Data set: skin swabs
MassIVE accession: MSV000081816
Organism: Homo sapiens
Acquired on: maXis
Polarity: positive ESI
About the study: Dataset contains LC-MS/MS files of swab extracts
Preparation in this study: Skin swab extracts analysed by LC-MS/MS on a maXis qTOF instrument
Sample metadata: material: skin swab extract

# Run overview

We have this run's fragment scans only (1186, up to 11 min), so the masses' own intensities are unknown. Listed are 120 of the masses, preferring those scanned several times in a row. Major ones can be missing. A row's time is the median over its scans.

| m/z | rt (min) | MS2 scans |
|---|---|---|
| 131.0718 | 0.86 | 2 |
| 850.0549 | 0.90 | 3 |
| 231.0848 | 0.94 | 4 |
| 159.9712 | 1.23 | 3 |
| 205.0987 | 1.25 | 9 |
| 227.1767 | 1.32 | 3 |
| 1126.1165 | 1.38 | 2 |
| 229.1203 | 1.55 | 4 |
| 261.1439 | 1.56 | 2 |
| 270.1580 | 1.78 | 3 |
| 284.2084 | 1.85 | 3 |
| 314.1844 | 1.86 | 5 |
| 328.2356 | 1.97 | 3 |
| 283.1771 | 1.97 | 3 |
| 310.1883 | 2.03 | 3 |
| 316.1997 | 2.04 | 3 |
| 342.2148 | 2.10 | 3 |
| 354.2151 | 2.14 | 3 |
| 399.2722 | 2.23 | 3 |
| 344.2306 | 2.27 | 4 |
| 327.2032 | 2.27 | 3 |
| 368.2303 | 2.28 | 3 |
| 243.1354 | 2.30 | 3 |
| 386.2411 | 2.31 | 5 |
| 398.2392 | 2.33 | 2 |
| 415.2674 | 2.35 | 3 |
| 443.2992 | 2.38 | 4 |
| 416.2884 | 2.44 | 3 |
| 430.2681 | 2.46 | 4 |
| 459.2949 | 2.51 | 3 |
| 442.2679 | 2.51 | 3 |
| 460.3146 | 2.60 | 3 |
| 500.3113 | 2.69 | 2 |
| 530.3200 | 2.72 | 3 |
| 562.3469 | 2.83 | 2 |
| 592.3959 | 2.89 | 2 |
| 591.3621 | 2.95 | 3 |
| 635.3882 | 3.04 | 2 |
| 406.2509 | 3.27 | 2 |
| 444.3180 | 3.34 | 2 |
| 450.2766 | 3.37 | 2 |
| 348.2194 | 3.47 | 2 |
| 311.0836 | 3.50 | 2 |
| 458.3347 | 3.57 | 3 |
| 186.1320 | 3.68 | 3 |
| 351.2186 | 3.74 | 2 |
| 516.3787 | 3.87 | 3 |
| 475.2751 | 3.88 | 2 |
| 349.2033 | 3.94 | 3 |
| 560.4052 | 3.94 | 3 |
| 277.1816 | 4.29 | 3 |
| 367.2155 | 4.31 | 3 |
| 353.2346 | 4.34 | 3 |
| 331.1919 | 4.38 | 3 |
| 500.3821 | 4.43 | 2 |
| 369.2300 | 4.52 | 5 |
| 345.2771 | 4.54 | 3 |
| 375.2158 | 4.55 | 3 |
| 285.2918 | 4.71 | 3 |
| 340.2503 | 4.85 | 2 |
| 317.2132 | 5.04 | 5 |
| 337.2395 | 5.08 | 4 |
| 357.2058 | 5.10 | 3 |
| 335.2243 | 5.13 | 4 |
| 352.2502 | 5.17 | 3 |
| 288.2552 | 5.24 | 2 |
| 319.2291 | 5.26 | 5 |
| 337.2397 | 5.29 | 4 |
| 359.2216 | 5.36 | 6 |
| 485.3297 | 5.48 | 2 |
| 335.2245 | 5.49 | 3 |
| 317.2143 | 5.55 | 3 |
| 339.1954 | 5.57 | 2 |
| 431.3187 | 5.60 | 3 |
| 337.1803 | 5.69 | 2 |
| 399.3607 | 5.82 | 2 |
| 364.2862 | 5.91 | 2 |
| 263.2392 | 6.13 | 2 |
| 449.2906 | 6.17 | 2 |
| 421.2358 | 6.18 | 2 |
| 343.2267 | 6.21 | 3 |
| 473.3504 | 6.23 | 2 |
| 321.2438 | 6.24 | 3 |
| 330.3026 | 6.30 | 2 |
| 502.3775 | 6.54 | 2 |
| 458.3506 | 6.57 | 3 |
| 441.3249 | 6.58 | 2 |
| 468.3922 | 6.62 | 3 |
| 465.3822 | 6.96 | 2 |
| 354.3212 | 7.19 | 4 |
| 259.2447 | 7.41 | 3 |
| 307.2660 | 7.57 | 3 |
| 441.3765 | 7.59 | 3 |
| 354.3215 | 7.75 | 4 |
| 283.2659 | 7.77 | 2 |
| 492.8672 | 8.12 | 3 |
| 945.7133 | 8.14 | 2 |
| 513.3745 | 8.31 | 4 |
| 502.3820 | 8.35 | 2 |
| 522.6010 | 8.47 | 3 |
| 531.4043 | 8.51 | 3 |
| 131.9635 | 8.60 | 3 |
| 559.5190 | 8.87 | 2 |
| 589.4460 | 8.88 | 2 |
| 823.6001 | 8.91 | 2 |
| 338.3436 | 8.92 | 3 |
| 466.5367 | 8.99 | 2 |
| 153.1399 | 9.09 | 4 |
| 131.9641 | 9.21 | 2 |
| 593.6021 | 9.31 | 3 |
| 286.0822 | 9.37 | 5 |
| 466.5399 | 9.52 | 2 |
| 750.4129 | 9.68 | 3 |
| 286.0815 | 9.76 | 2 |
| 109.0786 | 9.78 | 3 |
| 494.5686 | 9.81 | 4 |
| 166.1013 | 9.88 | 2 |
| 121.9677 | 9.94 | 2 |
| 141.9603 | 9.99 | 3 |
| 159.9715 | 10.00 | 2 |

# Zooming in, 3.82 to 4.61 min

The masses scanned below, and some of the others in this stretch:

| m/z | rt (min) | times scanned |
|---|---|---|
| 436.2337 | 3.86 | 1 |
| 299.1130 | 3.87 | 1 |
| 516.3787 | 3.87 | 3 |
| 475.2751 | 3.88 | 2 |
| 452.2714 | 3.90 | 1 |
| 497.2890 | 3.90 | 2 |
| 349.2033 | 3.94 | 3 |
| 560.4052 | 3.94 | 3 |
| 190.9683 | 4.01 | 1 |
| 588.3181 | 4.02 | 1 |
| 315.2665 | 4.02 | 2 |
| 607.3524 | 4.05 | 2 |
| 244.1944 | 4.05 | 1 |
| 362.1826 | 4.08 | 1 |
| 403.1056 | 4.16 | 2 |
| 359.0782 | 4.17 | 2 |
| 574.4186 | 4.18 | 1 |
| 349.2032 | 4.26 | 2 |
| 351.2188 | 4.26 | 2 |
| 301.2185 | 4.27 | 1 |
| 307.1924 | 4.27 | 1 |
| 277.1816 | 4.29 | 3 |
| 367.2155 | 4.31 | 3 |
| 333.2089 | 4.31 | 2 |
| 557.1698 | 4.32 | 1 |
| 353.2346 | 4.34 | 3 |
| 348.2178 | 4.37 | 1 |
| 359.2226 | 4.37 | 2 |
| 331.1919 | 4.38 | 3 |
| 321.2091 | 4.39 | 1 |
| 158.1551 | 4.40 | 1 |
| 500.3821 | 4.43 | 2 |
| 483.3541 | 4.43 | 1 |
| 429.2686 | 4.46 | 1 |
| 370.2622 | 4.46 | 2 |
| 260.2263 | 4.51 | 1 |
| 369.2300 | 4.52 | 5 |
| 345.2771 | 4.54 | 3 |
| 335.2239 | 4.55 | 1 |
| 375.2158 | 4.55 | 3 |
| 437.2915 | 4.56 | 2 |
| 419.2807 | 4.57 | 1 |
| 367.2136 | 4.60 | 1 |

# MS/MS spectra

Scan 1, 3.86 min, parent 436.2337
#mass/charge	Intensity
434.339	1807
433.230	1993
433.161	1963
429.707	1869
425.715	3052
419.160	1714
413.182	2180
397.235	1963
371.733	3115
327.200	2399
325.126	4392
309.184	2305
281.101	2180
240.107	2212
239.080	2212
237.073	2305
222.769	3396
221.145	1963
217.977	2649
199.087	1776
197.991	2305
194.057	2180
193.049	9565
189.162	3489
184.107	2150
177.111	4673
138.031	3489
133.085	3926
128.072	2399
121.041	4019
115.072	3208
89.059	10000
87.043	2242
Low-mass fragments fit 89.059 C4H9O2+, 87.043 C4H7O2+. Commonly read as 89.059 (polyethylene glycol unit), though other structures fit.

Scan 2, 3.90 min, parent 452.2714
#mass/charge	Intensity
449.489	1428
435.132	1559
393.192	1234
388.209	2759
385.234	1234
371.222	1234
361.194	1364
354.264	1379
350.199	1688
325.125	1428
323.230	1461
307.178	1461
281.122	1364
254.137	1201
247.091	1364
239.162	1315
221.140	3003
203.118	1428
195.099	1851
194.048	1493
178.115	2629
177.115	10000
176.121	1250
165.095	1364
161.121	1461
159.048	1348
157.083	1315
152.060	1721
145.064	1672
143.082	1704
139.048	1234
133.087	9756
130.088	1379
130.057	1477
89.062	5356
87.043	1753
Ion formula probably C21H43NO7P+. The call may need more than this one scan.
Fragment ions: 87.043: C4H7O2+ | 133.087: C6H13O3+ | 145.064: C10H9O+ | 239.162: C14H23O3+ | 354.264: C20H36NO4+ | 385.234: C17H38O7P+ (C4H5N lost)

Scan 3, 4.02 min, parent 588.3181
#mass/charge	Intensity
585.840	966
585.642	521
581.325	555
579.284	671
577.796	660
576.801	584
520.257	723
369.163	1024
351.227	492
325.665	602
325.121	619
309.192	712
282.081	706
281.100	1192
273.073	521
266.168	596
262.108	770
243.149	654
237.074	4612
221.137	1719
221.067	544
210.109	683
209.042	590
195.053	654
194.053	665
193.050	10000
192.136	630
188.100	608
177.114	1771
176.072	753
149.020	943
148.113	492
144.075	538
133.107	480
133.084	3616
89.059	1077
Low-mass fragments fit 144.075 C5H10N3O2+, 89.059 C4H9O2+.

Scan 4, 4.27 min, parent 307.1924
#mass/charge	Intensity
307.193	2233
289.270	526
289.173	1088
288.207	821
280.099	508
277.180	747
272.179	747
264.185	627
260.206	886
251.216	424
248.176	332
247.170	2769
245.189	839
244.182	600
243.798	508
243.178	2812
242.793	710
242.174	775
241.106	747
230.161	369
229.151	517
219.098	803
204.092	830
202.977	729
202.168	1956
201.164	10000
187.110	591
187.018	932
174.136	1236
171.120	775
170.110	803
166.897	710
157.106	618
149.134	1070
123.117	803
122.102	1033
Tentative formulas, best first: C18H27O4+ 0.09. Losses from the precursor: C2H4O2 to 247.170, CH2O2 + H2O to 243.178. Low-mass fragments fit 149.134 C11H17+, 123.117 C9H15+.

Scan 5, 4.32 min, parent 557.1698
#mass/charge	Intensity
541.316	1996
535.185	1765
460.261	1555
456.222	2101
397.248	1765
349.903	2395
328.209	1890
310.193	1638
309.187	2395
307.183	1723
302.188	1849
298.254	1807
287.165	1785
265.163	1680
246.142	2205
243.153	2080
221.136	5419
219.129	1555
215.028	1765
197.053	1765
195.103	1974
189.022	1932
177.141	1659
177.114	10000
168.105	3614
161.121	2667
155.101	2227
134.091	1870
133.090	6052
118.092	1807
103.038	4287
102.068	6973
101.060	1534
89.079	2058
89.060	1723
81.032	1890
Low-mass fragments fit 103.038 C4H7O3+, 89.060 C4H9O2+. Commonly read as 89.060 (polyethylene glycol unit), though other structures fit.

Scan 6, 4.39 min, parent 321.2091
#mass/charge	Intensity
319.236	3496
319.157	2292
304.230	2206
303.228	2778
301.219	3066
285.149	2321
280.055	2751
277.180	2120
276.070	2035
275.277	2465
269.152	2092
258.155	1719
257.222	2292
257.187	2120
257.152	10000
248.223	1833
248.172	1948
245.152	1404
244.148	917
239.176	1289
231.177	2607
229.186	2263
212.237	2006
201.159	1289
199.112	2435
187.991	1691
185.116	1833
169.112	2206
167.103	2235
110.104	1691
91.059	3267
Ion formula probably C19H29O4+. A better scan would help confirm this. Much of the strong signal is not assigned to this ion.

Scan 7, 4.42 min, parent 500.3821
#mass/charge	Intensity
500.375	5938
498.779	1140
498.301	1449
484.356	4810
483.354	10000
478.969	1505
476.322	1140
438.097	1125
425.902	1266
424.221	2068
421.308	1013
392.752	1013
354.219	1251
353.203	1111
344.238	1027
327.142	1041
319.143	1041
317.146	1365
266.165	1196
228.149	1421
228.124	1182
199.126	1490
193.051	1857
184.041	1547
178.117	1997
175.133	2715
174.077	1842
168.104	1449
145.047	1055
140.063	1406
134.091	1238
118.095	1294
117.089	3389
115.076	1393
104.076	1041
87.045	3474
Tentative formulas, best first: C30H50N3O3+ 0.60. Under C30H50N3O3+: peaks explained: 483.354 C30H47N2O3+, 421.308 C29H41O2+, 266.165 C17H20N3+, 228.149 C14H18N3+, 184.041 C11H6NO2+, 178.117 C6H16N3O3+, 175.133 C9H19O3+, 134.091 C4H12N3O2+, 115.076 C6H11O2+, 87.045 C4H7O2+. Losses from the precursor: NH3 to 483.354.

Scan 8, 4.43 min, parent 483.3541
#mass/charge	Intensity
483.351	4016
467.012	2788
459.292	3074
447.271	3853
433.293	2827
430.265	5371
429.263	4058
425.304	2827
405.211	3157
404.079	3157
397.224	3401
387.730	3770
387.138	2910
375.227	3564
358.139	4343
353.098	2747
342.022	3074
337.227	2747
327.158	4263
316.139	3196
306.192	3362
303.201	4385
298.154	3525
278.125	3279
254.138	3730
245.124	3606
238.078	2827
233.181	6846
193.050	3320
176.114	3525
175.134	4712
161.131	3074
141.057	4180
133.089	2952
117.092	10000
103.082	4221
Ion formula probably C24H51O9+. A better scan would help confirm this. Much of the strong signal is not assigned to this ion.

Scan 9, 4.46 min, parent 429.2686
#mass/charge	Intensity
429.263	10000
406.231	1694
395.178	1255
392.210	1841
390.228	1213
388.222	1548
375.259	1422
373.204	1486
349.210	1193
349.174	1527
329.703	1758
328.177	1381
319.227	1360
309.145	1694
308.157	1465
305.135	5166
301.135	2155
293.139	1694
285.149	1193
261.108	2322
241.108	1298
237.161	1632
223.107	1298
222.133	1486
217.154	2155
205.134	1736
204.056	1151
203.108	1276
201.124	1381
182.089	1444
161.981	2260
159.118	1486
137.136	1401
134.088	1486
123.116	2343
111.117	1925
Losses from the precursor: C4H8 to 373.204. Low-mass fragments fit 111.117 C8H15+.

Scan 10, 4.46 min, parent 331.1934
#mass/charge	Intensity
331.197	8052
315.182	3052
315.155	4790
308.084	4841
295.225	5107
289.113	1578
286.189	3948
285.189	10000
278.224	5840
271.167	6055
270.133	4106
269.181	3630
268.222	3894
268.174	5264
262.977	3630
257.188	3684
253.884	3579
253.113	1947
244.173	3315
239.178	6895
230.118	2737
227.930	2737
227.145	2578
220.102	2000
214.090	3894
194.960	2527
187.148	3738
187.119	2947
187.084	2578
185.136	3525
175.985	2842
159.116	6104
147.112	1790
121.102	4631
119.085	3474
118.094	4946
Losses from the precursor: CH2O2 to 285.189, C6H10O4 to 185.136. Low-mass fragments fit 121.102 C9H13+.

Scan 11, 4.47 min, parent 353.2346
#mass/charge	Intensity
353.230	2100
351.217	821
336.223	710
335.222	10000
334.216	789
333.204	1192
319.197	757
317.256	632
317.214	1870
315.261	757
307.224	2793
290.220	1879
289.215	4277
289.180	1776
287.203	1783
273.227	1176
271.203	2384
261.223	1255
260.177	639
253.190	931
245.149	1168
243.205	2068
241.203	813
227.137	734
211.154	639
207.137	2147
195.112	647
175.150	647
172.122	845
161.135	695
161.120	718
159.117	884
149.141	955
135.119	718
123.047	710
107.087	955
Ion C20H33O5+, likely [M+H]+ of C20H32O5; structure open.
Fragment ions: 107.087: C8H11+ | 135.119: C10H15+ | 159.117: C12H15+ | 175.150: C13H19+ | 207.137: C13H19O2+ | 261.223: C18H29O+ (C2H4O4 lost) | 271.203: C19H27O+ | 287.203: C19H27O2+ | 289.180: C18H25O3+ | 289.215: C19H29O2+ (CH2O2 + H2O lost) | 307.224: C19H31O3+ (CH2O2 lost) | 317.214: C20H29O3+ (2 H2O lost) | 335.222: C20H31O4+ (H2O lost) | 353.230: C20H33O5+ precursor

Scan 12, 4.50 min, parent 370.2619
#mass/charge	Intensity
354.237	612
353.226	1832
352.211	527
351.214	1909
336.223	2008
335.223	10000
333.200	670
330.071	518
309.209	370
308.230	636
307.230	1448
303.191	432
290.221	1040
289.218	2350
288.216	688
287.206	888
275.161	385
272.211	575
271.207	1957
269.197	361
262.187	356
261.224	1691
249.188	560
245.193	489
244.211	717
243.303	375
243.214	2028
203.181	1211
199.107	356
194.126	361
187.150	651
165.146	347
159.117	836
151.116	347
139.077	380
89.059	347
Ion formula probably C20H36NO5+. Another ion of the same compound would help confirm this.
Fragment ions: 159.117: C12H15+ | 187.150: C14H19+ | 203.181: C15H23+ | 261.224: C18H29O+ | 271.207: C19H27O+ | 288.216: C15H30NO4+ (C5H6O lost) | 289.218: C19H29O2+ | 307.230: C19H31O3+ (CH5NO2 lost) | 335.223: C20H31O4+ (H2O + NH3 lost)

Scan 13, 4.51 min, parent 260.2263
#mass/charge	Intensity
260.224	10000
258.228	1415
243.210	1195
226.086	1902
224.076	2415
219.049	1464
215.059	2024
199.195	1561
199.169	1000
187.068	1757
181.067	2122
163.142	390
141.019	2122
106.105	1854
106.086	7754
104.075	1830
Unassigned.

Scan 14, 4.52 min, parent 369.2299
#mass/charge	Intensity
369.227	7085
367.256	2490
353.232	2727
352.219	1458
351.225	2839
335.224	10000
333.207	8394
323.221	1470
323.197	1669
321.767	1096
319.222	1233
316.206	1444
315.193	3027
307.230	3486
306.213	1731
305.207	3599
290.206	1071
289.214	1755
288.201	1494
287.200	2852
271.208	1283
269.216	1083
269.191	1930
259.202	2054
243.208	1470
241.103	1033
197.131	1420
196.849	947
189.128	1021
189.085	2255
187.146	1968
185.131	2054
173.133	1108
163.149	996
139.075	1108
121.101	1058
Ion formula probably C20H33O6+.
Fragment ions: 121.101: C9H13+ | 139.075: C8H11O2+ | 163.149: C12H19+ | 173.133: C13H17+ | 185.131: C14H17+ | 187.146: C14H19+ | 189.128: C13H17O+ | 197.131: C15H17+ | 243.208: C18H27+ | 269.191: C19H25O+ | 271.208: C19H27O+ | 287.200: C19H27O2+ | 289.214: C19H29O2+ (CH4O4 lost) | 307.230: C19H31O3+ (CH2O3 lost) | 315.193: C20H27O3+ (3 H2O lost) | 323.221: C19H31O4+ (CH2O2 lost) | 333.207: C20H29O4+ (2 H2O lost) | 369.227: C20H33O6+ precursor

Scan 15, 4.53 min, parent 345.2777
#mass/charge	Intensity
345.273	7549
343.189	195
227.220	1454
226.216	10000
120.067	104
Likely CCCCCCCCCCCC(=O)NCCN(CCO)CC(=O)O or a close isomer (C18H36N2O4, [M+H]+). Likely class: Carboxylic acids and derivatives.
Fragment ions: 226.216: C14H28NO+ | 345.273: C18H37N2O4+ precursor

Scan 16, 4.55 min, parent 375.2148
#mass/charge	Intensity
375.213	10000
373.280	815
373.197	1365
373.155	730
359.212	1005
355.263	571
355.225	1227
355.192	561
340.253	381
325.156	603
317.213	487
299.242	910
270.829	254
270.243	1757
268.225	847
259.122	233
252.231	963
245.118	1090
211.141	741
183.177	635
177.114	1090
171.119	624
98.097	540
The ion is C20H32NaO5+. Another ion of the same compound would help confirm this.

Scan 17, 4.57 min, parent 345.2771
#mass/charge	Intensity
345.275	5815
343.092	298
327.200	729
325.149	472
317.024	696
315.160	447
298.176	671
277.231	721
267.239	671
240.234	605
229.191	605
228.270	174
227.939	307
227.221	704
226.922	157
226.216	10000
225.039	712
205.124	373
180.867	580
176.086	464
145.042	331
Ion C18H37N2O4+, likely [M+H]+ of C18H36N2O4; structure open. A better scan would help confirm this.
Chance of each structure for C18H36N2O4 [M+H]+: CCCCCCCCCCCC(=O)NCCN(CCO)CC(=O)O (0.46) | not listed (0.54)
Fragment ions: 226.216: C14H28NO+ | 229.191: C12H25N2O2+ | 240.234: C15H30NO+ | 345.275: C18H37N2O4+ precursor

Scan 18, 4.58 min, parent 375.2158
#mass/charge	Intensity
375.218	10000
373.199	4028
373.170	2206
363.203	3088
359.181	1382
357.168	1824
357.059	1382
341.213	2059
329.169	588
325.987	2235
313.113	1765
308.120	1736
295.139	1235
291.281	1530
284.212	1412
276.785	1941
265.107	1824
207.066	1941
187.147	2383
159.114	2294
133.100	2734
Ion formula probably C20H32NaO5+. Another ion of the same compound would help confirm this.

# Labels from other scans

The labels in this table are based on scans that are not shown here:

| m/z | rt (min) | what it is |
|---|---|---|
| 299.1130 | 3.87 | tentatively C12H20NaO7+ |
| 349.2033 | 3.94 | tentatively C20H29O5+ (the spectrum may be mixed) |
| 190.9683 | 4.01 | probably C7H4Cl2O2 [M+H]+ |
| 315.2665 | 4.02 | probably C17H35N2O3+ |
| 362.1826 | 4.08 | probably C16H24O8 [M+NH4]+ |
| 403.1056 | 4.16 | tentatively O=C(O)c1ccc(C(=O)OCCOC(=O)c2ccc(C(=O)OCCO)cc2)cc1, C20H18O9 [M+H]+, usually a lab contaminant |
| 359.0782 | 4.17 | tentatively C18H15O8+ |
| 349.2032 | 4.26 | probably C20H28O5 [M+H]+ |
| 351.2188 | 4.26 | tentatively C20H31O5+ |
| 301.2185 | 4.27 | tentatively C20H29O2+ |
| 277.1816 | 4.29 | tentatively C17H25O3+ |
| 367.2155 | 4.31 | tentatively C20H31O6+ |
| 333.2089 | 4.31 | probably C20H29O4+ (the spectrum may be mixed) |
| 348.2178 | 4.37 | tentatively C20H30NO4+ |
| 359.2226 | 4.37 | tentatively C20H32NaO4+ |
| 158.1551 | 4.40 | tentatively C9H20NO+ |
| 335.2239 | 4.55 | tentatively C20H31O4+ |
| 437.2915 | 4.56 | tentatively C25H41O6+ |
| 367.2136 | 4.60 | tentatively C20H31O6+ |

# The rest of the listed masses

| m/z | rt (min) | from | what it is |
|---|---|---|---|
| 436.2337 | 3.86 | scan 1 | unlabelled |
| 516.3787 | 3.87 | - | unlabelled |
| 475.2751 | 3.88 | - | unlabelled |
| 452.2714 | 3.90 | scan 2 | tentatively C21H43NO7P+ |
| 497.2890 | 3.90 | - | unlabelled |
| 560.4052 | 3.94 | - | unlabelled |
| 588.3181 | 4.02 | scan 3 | unlabelled |
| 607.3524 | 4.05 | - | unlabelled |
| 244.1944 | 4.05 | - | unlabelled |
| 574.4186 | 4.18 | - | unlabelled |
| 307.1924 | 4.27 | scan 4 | unlabelled |
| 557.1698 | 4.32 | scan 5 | unlabelled |
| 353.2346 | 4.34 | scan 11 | probably C20H32O5 [M+H]+ |
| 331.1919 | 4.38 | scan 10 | unlabelled |
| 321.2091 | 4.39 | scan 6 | tentatively C19H29O4+ (the spectrum may be mixed) |
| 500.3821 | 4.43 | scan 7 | unlabelled |
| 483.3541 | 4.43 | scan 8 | tentatively C24H51O9+ (the spectrum may be mixed) |
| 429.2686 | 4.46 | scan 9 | unlabelled |
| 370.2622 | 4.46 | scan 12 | tentatively C20H36NO5+ |
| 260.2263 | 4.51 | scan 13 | unlabelled |
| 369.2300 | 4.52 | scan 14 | tentatively C20H33O6+ |
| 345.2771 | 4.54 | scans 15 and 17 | likely CCCCCCCCCCCC(=O)NCCN(CCO)CC(=O)O or an isomer, C18H36N2O4 [M+H]+, usually a lab contaminant |
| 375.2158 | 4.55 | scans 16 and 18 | probably C20H32NaO5+ |
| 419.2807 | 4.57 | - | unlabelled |